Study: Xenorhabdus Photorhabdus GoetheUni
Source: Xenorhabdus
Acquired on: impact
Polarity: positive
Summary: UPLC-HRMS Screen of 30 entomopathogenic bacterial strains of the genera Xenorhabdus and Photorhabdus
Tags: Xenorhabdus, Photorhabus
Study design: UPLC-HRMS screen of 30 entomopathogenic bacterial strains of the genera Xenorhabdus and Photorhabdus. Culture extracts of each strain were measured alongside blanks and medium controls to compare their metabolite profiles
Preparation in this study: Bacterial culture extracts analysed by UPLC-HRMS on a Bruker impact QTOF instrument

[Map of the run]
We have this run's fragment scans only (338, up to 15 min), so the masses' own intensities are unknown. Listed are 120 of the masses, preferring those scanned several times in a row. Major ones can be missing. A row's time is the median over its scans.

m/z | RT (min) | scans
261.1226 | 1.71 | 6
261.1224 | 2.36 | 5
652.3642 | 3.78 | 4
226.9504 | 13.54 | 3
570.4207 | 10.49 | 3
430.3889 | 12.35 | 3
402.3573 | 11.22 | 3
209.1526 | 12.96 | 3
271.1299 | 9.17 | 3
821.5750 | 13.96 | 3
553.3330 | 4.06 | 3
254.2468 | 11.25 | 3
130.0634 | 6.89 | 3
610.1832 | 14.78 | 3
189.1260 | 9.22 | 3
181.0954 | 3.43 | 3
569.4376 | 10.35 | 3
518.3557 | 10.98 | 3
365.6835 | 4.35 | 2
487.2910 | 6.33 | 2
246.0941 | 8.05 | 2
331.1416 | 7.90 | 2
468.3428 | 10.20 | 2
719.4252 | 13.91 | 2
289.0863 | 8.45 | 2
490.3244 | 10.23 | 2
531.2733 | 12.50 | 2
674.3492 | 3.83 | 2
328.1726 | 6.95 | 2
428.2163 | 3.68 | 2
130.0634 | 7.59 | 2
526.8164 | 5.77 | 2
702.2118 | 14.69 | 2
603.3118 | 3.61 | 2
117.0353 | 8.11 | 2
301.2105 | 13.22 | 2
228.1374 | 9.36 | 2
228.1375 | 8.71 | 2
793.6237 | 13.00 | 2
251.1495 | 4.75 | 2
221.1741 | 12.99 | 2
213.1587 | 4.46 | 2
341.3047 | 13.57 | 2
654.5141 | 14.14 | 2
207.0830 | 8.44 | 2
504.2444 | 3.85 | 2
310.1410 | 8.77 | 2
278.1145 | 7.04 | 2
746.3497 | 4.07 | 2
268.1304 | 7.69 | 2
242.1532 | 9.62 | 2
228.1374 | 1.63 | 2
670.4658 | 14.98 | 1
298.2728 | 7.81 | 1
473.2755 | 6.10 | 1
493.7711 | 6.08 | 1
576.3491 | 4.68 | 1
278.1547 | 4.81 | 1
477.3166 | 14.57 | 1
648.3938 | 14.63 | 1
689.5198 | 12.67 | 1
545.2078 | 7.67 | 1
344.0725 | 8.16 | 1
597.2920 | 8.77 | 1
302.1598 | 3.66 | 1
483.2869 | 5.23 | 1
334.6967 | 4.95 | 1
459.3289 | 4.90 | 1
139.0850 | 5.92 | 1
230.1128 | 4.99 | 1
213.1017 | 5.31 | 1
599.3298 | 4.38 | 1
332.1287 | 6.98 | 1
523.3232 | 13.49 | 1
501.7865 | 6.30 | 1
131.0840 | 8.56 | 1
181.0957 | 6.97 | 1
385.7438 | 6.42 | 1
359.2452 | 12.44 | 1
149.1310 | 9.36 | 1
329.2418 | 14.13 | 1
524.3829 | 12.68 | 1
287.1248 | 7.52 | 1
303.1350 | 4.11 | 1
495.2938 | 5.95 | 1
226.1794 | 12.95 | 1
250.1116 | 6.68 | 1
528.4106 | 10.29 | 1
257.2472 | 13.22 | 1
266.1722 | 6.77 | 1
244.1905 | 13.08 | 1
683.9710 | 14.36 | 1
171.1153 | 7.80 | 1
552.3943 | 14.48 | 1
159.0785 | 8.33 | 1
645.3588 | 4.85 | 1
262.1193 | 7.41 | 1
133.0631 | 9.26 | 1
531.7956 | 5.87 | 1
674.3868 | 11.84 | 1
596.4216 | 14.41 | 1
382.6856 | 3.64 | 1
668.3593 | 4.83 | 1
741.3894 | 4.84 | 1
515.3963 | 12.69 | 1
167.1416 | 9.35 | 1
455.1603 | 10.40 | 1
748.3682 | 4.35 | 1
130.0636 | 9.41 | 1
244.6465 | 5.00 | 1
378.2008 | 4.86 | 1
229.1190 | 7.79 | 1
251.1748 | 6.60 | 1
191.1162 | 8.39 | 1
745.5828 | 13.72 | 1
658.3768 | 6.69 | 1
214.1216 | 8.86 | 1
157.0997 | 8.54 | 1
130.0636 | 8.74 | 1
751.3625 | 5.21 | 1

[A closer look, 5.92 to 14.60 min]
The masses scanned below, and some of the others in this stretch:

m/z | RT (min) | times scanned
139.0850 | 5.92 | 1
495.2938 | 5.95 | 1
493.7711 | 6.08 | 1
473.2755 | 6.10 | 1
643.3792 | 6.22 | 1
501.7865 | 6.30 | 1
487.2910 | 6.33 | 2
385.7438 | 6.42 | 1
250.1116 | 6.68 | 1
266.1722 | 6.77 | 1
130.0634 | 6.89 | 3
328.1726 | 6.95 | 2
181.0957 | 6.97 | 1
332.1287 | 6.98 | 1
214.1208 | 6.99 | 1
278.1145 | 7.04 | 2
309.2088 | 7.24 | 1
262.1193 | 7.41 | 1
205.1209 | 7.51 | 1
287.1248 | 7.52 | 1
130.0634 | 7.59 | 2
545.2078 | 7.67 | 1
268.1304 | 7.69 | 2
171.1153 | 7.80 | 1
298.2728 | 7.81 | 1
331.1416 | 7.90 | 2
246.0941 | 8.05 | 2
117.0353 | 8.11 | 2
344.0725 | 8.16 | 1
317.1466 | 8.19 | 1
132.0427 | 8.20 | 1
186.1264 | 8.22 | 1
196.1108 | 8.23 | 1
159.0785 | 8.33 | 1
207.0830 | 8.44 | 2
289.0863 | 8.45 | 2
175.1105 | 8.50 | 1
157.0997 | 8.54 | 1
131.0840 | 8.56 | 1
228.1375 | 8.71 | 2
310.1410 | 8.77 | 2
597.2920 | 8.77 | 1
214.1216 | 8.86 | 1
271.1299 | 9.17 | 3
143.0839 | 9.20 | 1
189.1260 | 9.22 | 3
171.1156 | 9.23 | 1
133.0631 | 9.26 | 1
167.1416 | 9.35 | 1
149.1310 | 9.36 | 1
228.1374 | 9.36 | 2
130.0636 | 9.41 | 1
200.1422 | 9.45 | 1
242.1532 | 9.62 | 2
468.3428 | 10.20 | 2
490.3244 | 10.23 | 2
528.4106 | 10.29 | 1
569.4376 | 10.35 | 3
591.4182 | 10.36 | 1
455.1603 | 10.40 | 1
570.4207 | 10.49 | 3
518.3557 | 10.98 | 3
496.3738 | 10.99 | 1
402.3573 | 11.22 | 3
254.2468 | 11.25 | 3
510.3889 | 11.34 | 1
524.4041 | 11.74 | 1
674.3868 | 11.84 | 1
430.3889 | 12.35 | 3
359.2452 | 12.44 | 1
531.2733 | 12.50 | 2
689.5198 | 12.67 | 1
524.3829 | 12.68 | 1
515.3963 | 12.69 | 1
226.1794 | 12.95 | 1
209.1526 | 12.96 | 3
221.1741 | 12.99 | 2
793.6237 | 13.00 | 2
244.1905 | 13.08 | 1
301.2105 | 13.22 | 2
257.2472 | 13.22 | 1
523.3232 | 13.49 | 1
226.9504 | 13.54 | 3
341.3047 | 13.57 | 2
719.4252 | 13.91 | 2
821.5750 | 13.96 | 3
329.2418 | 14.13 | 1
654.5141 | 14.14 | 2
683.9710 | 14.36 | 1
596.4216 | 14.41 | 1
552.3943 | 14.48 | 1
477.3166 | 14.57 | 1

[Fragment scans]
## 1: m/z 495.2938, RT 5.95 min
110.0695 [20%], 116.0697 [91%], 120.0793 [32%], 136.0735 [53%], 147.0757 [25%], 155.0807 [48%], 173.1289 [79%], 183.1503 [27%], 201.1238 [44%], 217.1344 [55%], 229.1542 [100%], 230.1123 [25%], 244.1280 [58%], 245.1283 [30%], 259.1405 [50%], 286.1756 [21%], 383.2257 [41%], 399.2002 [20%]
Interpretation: Small ions: 116.0697 C5H10NO2+.

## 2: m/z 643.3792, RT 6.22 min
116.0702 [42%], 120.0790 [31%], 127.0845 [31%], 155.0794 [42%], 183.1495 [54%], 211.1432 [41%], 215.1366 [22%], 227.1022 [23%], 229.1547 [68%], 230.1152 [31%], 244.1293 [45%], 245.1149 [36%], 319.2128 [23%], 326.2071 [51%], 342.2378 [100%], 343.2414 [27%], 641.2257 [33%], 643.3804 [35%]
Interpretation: Likely formula C33H50N6O7 ([M+H]+, ion C33H51N6O7+).
Peaks: 643.3804 C33H51N6O7+ precursor; 230.1152 C14H16NO2+; 215.1366 C10H19N2O3+; 211.1432 C11H19N2O2+; 183.1495 C10H19N2O+; 155.0794 C7H11N2O2+; 127.0845 C6H11N2O+; 120.0790 C8H10N+; 116.0702 C5H10NO2+
Possible structures for C33H50N6O7 [M+H]+ (probability): CCC(C)C(NC(=O)C1CCCN1C(=O)C(Cc1ccccc1)NC(=O)C1CCCN1C(=O)CN)C(=O)NC(CC(C)C)C(=O)O 0.19; CCC(C)C(NC(=O)C(NC(=O)C1CCCN1C(=O)C(Cc1ccccc1)NC(=O)C1CCCN1C(=O)CN)C(C)CC)C(=O)O 0.14; other 0.67

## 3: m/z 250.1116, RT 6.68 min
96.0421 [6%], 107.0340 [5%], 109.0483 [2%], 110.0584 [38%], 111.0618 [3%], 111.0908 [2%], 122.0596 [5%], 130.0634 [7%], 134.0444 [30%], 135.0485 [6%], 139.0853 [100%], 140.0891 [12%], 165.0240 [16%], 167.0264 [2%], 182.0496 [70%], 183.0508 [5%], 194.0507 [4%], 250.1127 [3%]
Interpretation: Likely formula C11H15N5S ([M+H]+, ion C11H16N5S+). Likely class: Imidazopyrimidines. This scan alone may not settle the call.
Peaks: 250.1127 C11H16N5S+ precursor; 182.0496 C6H8N5S+ loss of C5H8; 134.0444 C5H4N5+; 130.0634 C9H8N+; 107.0340 C4H3N4+
Possible structures for C11H15N5S [M+H]+ (probability): N-(3-methylbut-2-enyl)-2-methylsulfanyl-7H-purin-6-amine, CSc1nc(NCC=C(C)C)c2[nH]cnc2n1 0.28; other 0.72

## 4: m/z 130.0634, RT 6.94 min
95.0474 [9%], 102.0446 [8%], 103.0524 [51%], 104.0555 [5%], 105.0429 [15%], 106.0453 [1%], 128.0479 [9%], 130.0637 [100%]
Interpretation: Ion formula C9H8N+; adduct and structure open.
Peaks: 130.0637 C9H8N+ precursor; 103.0524 C8H7+ loss of HCN

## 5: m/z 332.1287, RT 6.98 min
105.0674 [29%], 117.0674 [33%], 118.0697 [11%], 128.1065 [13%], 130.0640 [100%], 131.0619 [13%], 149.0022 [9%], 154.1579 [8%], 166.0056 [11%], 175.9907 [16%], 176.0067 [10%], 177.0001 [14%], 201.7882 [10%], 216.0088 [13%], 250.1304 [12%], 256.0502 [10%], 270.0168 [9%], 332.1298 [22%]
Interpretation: Small ions: 154.1579 C10H20N+.

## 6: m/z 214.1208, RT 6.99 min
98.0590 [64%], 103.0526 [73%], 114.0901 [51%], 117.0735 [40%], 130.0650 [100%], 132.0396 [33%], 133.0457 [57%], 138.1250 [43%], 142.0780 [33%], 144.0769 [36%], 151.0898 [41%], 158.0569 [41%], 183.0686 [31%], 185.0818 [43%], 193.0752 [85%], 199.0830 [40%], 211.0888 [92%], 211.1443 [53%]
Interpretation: Best ion formula, uncertain: C14H16NO+. Some main peaks are unassigned, so the spectrum may be mixed.

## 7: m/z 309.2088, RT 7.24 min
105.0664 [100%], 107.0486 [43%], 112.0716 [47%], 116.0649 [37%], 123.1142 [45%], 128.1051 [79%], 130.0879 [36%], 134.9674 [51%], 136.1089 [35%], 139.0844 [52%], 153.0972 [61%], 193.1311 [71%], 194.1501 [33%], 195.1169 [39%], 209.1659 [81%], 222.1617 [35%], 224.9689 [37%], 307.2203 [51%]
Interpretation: Not annotated.

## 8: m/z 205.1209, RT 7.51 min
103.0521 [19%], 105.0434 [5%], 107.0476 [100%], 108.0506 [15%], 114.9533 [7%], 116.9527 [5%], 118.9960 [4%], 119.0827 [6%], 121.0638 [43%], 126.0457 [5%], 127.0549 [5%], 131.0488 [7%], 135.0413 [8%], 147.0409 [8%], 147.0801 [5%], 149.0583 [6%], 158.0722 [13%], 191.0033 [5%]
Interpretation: Likely formula C13H16O2 ([M+H]+, ion C13H17O2+).
Peaks: 149.0583 C9H9O2+ loss of C4H8; 147.0801 C10H11O+ loss of C3H6O; 135.0413 C8H7O2+ loss of C5H10; 131.0488 C9H7O+ loss of C4H10O; 127.0549 C10H7+; 121.0638 C8H9O+ loss of C5H8O; 107.0476 C7H7O+ loss of C6H10O; 103.0521 C8H7+

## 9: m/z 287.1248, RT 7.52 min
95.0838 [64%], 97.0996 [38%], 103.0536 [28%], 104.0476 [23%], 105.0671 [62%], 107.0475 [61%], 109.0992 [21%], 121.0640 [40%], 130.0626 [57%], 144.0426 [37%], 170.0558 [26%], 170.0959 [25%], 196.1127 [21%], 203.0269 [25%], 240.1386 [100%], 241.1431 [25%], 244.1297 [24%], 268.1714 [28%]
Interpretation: Small ions: 97.0996 C7H13+.

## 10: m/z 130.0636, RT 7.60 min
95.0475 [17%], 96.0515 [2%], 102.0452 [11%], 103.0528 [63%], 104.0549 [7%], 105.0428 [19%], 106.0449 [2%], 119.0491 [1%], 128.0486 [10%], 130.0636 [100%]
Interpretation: Best ion formula, uncertain: C9H8N+. Possibly formed in the source.
Peaks: 130.0636 C9H8N+ precursor; 103.0528 C8H7+ loss of HCN

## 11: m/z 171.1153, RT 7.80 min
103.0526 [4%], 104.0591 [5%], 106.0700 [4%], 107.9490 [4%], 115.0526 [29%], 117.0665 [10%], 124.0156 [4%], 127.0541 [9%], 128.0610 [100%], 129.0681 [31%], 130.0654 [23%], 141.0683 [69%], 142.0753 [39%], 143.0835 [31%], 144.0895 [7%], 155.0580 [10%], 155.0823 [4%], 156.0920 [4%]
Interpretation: Ion formula C13H15+; adduct and structure open.
Peaks: 143.0835 C11H11+ loss of C2H4; 141.0683 C11H9+ loss of C2H6; 129.0681 C10H9+ loss of C3H6; 127.0541 C10H7+ loss of C3H8; 115.0526 C9H7+ loss of C4H8; 103.0526 C8H7+ loss of C5H8

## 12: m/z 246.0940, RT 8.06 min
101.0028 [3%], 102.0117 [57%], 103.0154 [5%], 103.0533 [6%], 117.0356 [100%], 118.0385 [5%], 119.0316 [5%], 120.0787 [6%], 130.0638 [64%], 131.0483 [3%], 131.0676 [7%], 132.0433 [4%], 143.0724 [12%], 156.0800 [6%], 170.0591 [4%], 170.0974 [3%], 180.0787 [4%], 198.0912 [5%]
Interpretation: Formula candidates: C14H16NOS+, score 0.76. Assuming C14H16NOS+: fragment formulas: 156.0800 C11H10N+, 130.0638 C9H8N+, 120.0787 C8H10N+, 117.0356 C5H9OS+, 103.0533 C8H7+.

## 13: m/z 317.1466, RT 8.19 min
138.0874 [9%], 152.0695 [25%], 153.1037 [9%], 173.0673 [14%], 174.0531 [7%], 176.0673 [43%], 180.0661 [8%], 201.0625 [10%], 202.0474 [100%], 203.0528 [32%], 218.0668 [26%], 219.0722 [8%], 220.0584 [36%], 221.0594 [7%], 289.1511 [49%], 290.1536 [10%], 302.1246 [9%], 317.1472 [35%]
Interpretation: Neutral losses: CO to 289.1511. Formula candidates: C10H26N2O7P+, score 0.13.

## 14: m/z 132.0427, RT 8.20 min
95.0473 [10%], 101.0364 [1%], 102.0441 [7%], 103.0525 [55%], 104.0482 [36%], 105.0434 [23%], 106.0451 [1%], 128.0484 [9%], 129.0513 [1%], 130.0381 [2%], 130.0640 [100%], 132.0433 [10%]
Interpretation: Ion formula C8H6NO+; adduct and structure open. Possibly formed in the source. Some main peaks are unassigned, so the spectrum may be mixed.

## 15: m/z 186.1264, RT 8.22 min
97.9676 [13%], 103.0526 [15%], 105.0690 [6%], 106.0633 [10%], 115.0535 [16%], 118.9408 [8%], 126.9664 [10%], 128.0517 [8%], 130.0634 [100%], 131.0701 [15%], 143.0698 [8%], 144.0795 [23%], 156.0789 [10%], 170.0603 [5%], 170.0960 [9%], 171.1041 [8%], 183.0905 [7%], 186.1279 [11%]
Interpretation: Likely formula C13H15N ([M+H]+, ion C13H16N+).
Peaks: 186.1279 C13H16N+ precursor; 170.0960 C12H12N+ loss of CH4; 156.0789 C11H10N+ loss of C2H6; 144.0795 C10H10N+ loss of C3H6; 130.0634 C9H8N+ loss of C4H8; 115.0535 C9H7+ loss of C4H9N; 106.0633 C7H8N+ loss of C6H8; 105.0690 C8H9+ loss of C5H7N; 103.0526 C8H7+ loss of C5H9N

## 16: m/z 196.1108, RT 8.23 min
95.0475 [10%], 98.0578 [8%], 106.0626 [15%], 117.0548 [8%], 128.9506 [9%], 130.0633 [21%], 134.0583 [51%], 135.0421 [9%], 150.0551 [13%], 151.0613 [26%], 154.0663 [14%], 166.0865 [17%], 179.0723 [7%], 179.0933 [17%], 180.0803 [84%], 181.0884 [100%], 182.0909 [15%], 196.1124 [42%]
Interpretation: Best ion formula, uncertain: C14H14N+.
Peaks: 196.1124 C14H14N+ precursor; 180.0803 C13H10N+ loss of CH4; 130.0633 C9H8N+ loss of C5H6; 106.0626 C7H8N+ loss of C7H6

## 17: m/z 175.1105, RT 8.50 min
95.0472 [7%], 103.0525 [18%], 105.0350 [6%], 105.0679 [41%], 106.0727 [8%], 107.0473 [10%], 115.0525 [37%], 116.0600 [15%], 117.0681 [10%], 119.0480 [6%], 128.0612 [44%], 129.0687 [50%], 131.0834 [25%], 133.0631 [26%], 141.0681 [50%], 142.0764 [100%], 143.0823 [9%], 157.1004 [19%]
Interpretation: Ion formula C12H15O+; adduct and structure open.
Peaks: 157.1004 C12H13+ loss of H2O; 141.0681 C11H9+; 133.0631 C9H9O+ loss of C3H6; 131.0834 C10H11+ loss of C2H4O; 129.0687 C10H9+ loss of C2H6O; 119.0480 C8H7O+ loss of C4H8; 117.0681 C9H9+ loss of C3H6O; 115.0525 C9H7+ loss of C3H8O; 107.0473 C7H7O+ loss of C5H8; 105.0679 C8H9+ loss of C4H6O; 103.0525 C8H7+ loss of C4H8O; 95.0472 C6H7O+ loss of C6H8

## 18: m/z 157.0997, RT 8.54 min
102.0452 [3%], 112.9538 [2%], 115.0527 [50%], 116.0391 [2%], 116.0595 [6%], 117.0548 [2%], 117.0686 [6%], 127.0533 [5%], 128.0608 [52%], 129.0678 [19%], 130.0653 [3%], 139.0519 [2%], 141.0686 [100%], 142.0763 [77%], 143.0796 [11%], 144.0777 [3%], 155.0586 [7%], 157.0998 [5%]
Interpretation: Ion formula C12H13+; adduct and structure open.
Peaks: 157.0998 C12H13+ precursor; 141.0686 C11H9+ loss of CH4; 129.0678 C10H9+ loss of C2H4; 127.0533 C10H7+ loss of C2H6; 117.0686 C9H9+ loss of C3H4; 115.0527 C9H7+ loss of C3H6

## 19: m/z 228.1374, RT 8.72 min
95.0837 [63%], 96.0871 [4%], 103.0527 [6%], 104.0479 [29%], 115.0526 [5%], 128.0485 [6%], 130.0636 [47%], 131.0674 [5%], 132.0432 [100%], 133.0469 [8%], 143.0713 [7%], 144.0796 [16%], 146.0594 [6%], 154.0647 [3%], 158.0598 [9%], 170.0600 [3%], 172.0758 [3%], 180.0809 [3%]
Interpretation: Ion formula C15H18NO+; adduct and structure open.
Peaks: 158.0598 C10H8NO+ loss of C5H10; 146.0594 C9H8NO+ loss of C6H10; 144.0796 C10H10N+ loss of C5H8O; 132.0432 C8H6NO+ loss of C7H12; 130.0636 C9H8N+ loss of C6H10O; 128.0485 C9H6N+; 115.0526 C9H7+; 104.0479 C7H6N+; 103.0527 C8H7+; 95.0837 C7H11+

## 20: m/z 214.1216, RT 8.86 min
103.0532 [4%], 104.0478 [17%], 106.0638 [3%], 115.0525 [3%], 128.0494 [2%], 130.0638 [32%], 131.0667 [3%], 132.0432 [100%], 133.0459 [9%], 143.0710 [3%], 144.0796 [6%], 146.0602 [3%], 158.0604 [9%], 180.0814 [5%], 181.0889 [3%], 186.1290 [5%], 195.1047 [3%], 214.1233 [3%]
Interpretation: Ion formula C14H16NO+; adduct and structure open.
Peaks: 214.1233 C14H16NO+ precursor; 180.0814 C13H10N+; 158.0604 C10H8NO+ loss of C4H8; 144.0796 C10H10N+ loss of C4H6O; 132.0432 C8H6NO+ loss of C6H10; 130.0638 C9H8N+ loss of C5H8O; 104.0478 C7H6N+

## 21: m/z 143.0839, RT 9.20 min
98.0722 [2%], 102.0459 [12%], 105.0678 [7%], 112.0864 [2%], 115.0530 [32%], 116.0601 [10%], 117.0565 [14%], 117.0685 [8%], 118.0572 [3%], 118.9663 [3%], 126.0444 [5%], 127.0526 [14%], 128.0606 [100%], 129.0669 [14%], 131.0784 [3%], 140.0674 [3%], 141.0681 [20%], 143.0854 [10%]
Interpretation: Ion formula C11H11+; adduct and structure open. Possibly formed in the source.
Peaks: 143.0854 C11H11+ precursor; 127.0526 C10H7+ loss of CH4; 117.0685 C9H9+ loss of C2H2; 115.0530 C9H7+ loss of C2H4; 105.0678 C8H9+ loss of C3H2

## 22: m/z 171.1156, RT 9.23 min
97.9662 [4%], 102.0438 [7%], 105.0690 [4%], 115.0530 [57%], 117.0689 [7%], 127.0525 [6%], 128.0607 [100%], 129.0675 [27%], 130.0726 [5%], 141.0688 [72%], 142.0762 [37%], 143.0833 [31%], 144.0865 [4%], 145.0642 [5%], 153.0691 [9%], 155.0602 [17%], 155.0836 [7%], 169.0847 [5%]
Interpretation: Ion formula C13H15+; adduct and structure open.
Peaks: 155.0836 C12H11+ loss of CH4; 143.0833 C11H11+ loss of C2H4; 141.0688 C11H9+ loss of C2H6; 129.0675 C10H9+ loss of C3H6; 127.0525 C10H7+ loss of C3H8; 117.0689 C9H9+ loss of C4H6; 115.0530 C9H7+ loss of C4H8; 105.0690 C8H9+ loss of C5H6

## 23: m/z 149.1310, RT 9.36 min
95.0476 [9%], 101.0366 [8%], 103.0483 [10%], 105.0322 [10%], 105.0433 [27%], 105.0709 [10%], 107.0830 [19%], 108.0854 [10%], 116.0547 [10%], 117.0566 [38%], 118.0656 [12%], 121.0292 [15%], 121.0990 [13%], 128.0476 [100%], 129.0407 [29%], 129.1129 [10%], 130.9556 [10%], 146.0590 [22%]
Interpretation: Neutral losses: C2H4 to 121.0990, C3H6 to 107.0830.

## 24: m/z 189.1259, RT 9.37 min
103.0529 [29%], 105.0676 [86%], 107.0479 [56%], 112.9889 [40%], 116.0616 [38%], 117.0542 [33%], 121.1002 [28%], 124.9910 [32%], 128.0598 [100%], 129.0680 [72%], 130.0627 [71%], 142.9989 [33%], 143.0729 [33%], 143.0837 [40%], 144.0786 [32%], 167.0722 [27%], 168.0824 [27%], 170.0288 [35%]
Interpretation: Best ion formula, uncertain: C13H17O+.
Peaks: 143.0837 C11H11+ loss of C2H6O; 129.0680 C10H9+ loss of C3H8O; 121.1002 C9H13+ loss of C4H4O; 107.0479 C7H7O+ loss of C6H10; 105.0676 C8H9+ loss of C5H8O; 103.0529 C8H7+ loss of C5H10O

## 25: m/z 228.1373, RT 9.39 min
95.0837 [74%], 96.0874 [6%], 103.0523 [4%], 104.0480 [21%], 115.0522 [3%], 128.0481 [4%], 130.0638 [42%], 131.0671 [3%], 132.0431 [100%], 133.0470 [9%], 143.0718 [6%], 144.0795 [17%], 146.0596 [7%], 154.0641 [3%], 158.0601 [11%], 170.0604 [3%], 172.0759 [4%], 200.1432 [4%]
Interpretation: Ion formula C15H18NO+; adduct and structure open.
Peaks: 158.0601 C10H8NO+ loss of C5H10; 146.0596 C9H8NO+ loss of C6H10; 144.0795 C10H10N+ loss of C5H8O; 132.0431 C8H6NO+ loss of C7H12; 130.0638 C9H8N+ loss of C6H10O; 104.0480 C7H6N+; 95.0837 C7H11+

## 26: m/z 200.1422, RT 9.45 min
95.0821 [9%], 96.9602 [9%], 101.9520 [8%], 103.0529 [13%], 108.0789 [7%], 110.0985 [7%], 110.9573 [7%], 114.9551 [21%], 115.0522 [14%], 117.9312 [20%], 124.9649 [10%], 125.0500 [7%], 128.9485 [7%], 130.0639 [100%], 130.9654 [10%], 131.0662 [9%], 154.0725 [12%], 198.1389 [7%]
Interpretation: Best ion formula, uncertain: C14H18N+.
Peaks: 130.0639 C9H8N+ loss of C5H10; 115.0522 C9H7+ loss of C5H11N; 108.0789 C7H10N+ loss of C7H8; 103.0529 C8H7+ loss of C6H11N

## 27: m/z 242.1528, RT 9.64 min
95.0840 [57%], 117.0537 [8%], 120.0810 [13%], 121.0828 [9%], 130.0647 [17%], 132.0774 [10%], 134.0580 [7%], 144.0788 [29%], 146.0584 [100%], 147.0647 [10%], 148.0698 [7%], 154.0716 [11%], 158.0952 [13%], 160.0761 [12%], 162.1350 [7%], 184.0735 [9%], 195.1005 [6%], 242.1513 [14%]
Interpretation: Best ion formula, uncertain: C16H20NO+.
Peaks: 242.1513 C16H20NO+ precursor; 160.0761 C10H10NO+ loss of C6H10; 158.0952 C11H12N+ loss of C5H8O; 146.0584 C9H8NO+ loss of C7H12; 144.0788 C10H10N+ loss of C6H10O; 134.0580 C8H8NO+; 130.0647 C9H8N+; 120.0810 C8H10N+; 95.0840 C7H11+

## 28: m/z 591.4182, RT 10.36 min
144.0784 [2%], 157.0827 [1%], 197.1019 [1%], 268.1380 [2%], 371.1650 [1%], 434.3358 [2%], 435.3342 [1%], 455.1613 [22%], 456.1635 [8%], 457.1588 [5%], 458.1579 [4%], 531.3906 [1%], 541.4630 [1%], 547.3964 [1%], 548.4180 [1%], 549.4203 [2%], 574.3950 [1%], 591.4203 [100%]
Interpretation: Ion formula C29H56N6NaO5+; adduct and structure open. Another ion of the same compound would help confirm this.

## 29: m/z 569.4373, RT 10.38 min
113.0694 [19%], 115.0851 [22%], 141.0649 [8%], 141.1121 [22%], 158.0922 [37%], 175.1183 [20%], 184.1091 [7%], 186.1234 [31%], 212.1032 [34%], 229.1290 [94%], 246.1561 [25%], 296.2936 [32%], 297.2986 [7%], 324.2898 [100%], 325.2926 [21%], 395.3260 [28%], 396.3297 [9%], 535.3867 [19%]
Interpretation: Likely formula C29H56N6O5 ([M+H]+, ion C29H57N6O5+).
Peaks: 535.3867 C28H51N6O4+; 324.2898 C20H38NO2+; 296.2936 C19H38NO+; 229.1290 C9H17N4O3+; 186.1234 C8H16N3O2+; 184.1091 C13H14N+; 175.1183 C6H15N4O2+; 158.0922 C6H12N3O2+; 141.1121 C6H13N4+; 141.0649 C6H9N2O2+; 115.0851 C5H11N2O+; 113.0694 C5H9N2O+

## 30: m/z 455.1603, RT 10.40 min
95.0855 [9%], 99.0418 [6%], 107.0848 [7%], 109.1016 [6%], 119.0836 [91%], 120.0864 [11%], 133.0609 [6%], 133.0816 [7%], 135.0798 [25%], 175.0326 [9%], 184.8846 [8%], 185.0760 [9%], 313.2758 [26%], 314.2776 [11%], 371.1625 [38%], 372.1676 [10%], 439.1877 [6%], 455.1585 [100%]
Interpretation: Small ions: 109.1016 C8H13+, 95.0855 C7H11+.

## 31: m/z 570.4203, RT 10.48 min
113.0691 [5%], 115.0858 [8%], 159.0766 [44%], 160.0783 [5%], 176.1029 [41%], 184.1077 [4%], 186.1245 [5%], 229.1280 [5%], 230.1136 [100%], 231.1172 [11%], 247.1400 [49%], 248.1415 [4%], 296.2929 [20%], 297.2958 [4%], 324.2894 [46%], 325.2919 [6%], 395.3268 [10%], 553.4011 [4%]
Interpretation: Likely formula C29H55N5O6 ([M+H]+, ion C29H56N5O6+).
Peaks: 324.2894 C20H38NO2+; 296.2929 C19H38NO+; 229.1280 C9H17N4O3+; 186.1245 C13H16N+; 184.1077 C8H14N3O2+; 159.0766 C6H11N2O3+; 115.0858 C5H11N2O+; 113.0691 C5H9N2O+

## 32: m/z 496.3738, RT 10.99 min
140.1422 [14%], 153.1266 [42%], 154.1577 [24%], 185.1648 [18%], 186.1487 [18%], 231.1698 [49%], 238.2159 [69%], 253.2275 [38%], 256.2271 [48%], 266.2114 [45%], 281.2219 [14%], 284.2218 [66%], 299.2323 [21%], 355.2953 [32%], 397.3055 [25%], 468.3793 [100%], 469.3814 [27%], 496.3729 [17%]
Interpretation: C27H49N3O5, seen as [M+H]+. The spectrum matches Xefoampeptide B, CCCCCCCC1CC(=O)NC(CC(C)C)C(=O)NC(CC(C)C)C(=O)NC(C(C)C)C(=O)O1 (MSI level 2). Isomers are not excluded. Belongs to Organic acids and derivatives / Peptidomimetics.
Peaks: 496.3729 C27H50N3O5+ precursor; 468.3793 C26H50N3O4+ loss of CO; 299.2323 C16H31N2O3+; 284.2218 C16H30NO3+; 281.2219 C16H29N2O2+; 266.2114 C16H28NO2+; 256.2271 C15H30NO2+; 253.2275 C15H29N2O+; 238.2159 C15H28NO+; 231.1698 C11H23N2O3+; 186.1487 C10H20NO2+; 185.1648 C10H21N2O+; 154.1577 C10H20N+; 153.1266 C10H17O+; 140.1422 C9H18N+

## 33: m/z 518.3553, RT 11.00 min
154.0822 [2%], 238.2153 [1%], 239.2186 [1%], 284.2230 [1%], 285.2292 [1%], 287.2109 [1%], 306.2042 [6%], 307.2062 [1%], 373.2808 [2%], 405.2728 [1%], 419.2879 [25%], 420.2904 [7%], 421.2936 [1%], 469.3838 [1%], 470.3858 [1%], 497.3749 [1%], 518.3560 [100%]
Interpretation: Appears at about the same time as scan 32, and together they fit one molecule, C27H49N3O5, as [M+H]+ there and [M+Na]+ here. So this ion is probably C27H49N3NaO5+.

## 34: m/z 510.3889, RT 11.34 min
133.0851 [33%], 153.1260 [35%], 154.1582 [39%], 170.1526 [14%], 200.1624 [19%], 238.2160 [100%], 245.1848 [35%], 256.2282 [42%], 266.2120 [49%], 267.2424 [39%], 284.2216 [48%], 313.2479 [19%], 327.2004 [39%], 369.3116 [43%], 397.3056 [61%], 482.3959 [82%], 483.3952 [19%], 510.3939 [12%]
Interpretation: Likely formula C28H51N3O5 ([M+H]+, ion C28H52N3O5+). Likely class: Peptidomimetics.
Peaks: 482.3959 C27H52N3O4+ loss of CO; 313.2479 C17H33N2O3+; 284.2216 C16H30NO3+; 267.2424 C16H31N2O+; 266.2120 C16H28NO2+; 245.1848 C12H25N2O3+; 238.2160 C15H28NO+; 200.1624 C11H22NO2+; 170.1526 C10H20NO+; 154.1582 C10H20N+; 153.1260 C10H17O+

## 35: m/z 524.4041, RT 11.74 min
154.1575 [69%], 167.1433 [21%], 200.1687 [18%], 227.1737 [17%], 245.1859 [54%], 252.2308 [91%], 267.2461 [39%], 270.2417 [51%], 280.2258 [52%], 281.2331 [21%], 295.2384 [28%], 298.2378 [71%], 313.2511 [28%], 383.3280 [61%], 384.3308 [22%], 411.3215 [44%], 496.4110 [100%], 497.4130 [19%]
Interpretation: C29H53N3O5, seen as [M+H]+. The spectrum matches Xefoampeptide E, CCCCCCCCC1CC(=O)NC(CC(C)C)C(=O)NC(CC(C)C)C(=O)NC(CC(C)C)C(=O)O1 (MSI level 2). Isomers are not excluded. Belongs to Organic acids and derivatives / Peptidomimetics.
Peaks: 496.4110 C28H54N3O4+ loss of CO; 298.2378 C17H32NO3+; 295.2384 C17H31N2O2+; 280.2258 C17H30NO2+; 270.2417 C16H32NO2+; 252.2308 C16H30NO+; 227.1737 C12H23N2O2+; 167.1433 C11H19O+; 154.1575 C10H20N+

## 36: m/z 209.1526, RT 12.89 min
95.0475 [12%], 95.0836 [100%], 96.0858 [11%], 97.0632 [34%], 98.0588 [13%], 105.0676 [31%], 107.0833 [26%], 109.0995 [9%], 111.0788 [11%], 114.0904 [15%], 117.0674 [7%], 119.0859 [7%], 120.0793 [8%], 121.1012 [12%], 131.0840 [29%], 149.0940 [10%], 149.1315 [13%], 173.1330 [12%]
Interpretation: Best ion formula, uncertain: C13H21O2+.
Peaks: 173.1330 C13H17+ loss of 2 H2O; 149.1315 C11H17+ loss of C2H4O2; 149.0940 C10H13O+ loss of C3H8O; 131.0840 C10H11+; 121.1012 C9H13+ loss of C4H8O2; 119.0859 C9H11+ loss of C4H10O2; 111.0788 C7H11O+ loss of C6H10O; 109.0995 C8H13+; 107.0833 C8H11+; 105.0676 C8H9+; 97.0632 C6H9O+; 95.0836 C7H11+; 95.0475 C6H7O+

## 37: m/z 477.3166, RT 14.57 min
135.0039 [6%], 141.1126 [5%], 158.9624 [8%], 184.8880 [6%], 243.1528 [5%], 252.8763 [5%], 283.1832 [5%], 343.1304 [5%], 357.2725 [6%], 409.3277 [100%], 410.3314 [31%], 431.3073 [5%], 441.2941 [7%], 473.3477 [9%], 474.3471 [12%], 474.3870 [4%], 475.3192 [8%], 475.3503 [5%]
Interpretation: Formula candidates: C26H46NaO6+, score 0.29.

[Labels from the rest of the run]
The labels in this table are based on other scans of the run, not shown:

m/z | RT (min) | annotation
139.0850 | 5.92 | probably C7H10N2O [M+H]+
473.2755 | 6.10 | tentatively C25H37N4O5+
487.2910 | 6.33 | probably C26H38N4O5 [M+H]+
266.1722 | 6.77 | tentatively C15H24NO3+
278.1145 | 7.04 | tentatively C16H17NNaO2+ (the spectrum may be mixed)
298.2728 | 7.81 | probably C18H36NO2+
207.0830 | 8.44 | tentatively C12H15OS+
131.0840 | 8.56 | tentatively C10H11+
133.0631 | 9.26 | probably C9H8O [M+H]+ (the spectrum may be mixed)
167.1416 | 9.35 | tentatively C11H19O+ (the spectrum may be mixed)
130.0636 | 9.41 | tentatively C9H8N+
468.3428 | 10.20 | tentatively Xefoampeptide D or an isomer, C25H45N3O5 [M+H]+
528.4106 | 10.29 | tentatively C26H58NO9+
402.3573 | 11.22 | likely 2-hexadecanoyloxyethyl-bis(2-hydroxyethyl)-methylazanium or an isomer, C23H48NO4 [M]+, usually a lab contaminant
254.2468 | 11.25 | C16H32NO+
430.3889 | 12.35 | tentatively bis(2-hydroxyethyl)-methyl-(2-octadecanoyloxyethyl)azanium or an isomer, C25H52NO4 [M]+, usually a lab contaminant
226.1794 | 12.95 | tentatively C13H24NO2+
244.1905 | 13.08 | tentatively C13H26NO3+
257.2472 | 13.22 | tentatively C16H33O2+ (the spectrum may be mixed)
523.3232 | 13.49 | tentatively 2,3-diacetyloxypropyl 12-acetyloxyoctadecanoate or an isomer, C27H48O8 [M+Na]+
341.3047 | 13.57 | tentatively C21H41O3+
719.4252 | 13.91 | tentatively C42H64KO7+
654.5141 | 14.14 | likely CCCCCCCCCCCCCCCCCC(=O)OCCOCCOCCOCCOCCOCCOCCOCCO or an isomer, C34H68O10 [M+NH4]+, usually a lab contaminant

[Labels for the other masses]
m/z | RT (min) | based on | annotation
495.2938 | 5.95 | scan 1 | unknown
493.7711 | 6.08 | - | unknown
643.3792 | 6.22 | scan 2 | probably C33H50N6O7 [M+H]+
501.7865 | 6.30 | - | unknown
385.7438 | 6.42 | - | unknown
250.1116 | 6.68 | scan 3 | probably C11H15N5S [M+H]+
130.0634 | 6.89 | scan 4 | C9H8N+
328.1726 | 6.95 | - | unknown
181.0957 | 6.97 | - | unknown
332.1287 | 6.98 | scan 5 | unknown
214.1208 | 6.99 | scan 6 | tentatively C14H16NO+ (the spectrum may be mixed)
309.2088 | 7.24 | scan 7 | unknown
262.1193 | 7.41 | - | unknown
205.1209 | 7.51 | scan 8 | probably C13H16O2 [M+H]+
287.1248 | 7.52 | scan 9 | unknown
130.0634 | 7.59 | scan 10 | tentatively C9H8N+
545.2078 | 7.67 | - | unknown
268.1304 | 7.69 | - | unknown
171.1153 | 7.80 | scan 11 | C13H15+
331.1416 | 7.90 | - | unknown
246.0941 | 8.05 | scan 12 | unknown
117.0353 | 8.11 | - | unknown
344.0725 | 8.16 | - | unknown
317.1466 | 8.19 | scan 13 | unknown
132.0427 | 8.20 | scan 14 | probably C8H6NO+ (the spectrum may be mixed)
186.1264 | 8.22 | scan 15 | probably C13H15N [M+H]+
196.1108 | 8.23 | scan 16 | tentatively C14H14N+
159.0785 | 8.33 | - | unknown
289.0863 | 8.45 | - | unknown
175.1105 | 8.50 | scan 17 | C12H15O+
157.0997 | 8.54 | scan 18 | C12H13+
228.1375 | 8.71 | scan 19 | C15H18NO+
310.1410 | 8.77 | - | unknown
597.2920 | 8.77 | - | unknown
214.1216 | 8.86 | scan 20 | C14H16NO+
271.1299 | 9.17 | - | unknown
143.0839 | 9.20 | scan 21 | probably C11H11+
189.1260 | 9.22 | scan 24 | tentatively C13H17O+
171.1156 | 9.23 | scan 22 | C13H15+
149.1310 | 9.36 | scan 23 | unknown
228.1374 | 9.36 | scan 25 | C15H18NO+
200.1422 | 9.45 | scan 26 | tentatively C14H18N+
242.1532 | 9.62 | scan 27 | tentatively C16H20NO+
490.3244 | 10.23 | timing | probably [M+Na]+ of the molecule that gives 468.3428 (tentatively Xefoampeptide D or an isomer)
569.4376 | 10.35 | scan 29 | probably C29H56N6O5 [M+H]+
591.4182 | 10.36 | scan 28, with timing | probably [M+Na]+ of the molecule that gives 569.4376 (C29H56N6O5)
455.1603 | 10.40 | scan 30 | unknown
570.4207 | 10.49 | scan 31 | probably C29H55N5O6 [M+H]+
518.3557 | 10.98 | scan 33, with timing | probably [M+Na]+ of the molecule that gives 496.3738 (putatively Xefoampeptide B or an isomer)
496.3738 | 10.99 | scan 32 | putatively Xefoampeptide B or an isomer, C27H49N3O5 [M+H]+
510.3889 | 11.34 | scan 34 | probably C28H51N3O5 [M+H]+
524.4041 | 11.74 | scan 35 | putatively Xefoampeptide E or an isomer, C29H53N3O5 [M+H]+
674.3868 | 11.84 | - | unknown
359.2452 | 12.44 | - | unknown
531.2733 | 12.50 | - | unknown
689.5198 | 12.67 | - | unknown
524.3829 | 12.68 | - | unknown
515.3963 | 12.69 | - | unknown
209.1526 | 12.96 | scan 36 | tentatively C13H21O2+
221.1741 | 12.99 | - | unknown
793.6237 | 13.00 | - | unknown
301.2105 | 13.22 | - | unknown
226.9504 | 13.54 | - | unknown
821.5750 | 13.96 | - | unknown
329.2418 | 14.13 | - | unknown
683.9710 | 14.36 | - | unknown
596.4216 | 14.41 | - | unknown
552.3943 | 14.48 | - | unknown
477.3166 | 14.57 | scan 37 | unknown

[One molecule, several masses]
- At 10.20 min, 2 masses probably come from one molecule, tentatively Xefoampeptide D or an isomer (C25H45N3O5): 468.3428 [M+H]+ and 490.3244 [M+Na]+.
- At 10.35 min, 2 masses probably come from one molecule, C29H56N6O5: 569.4376 [M+H]+ and 591.4182 [M+Na]+.
- At 10.99 min, 2 masses probably come from one molecule, putatively Xefoampeptide B or an isomer (C27H49N3O5): 496.3738 [M+H]+ and 518.3557 [M+Na]+.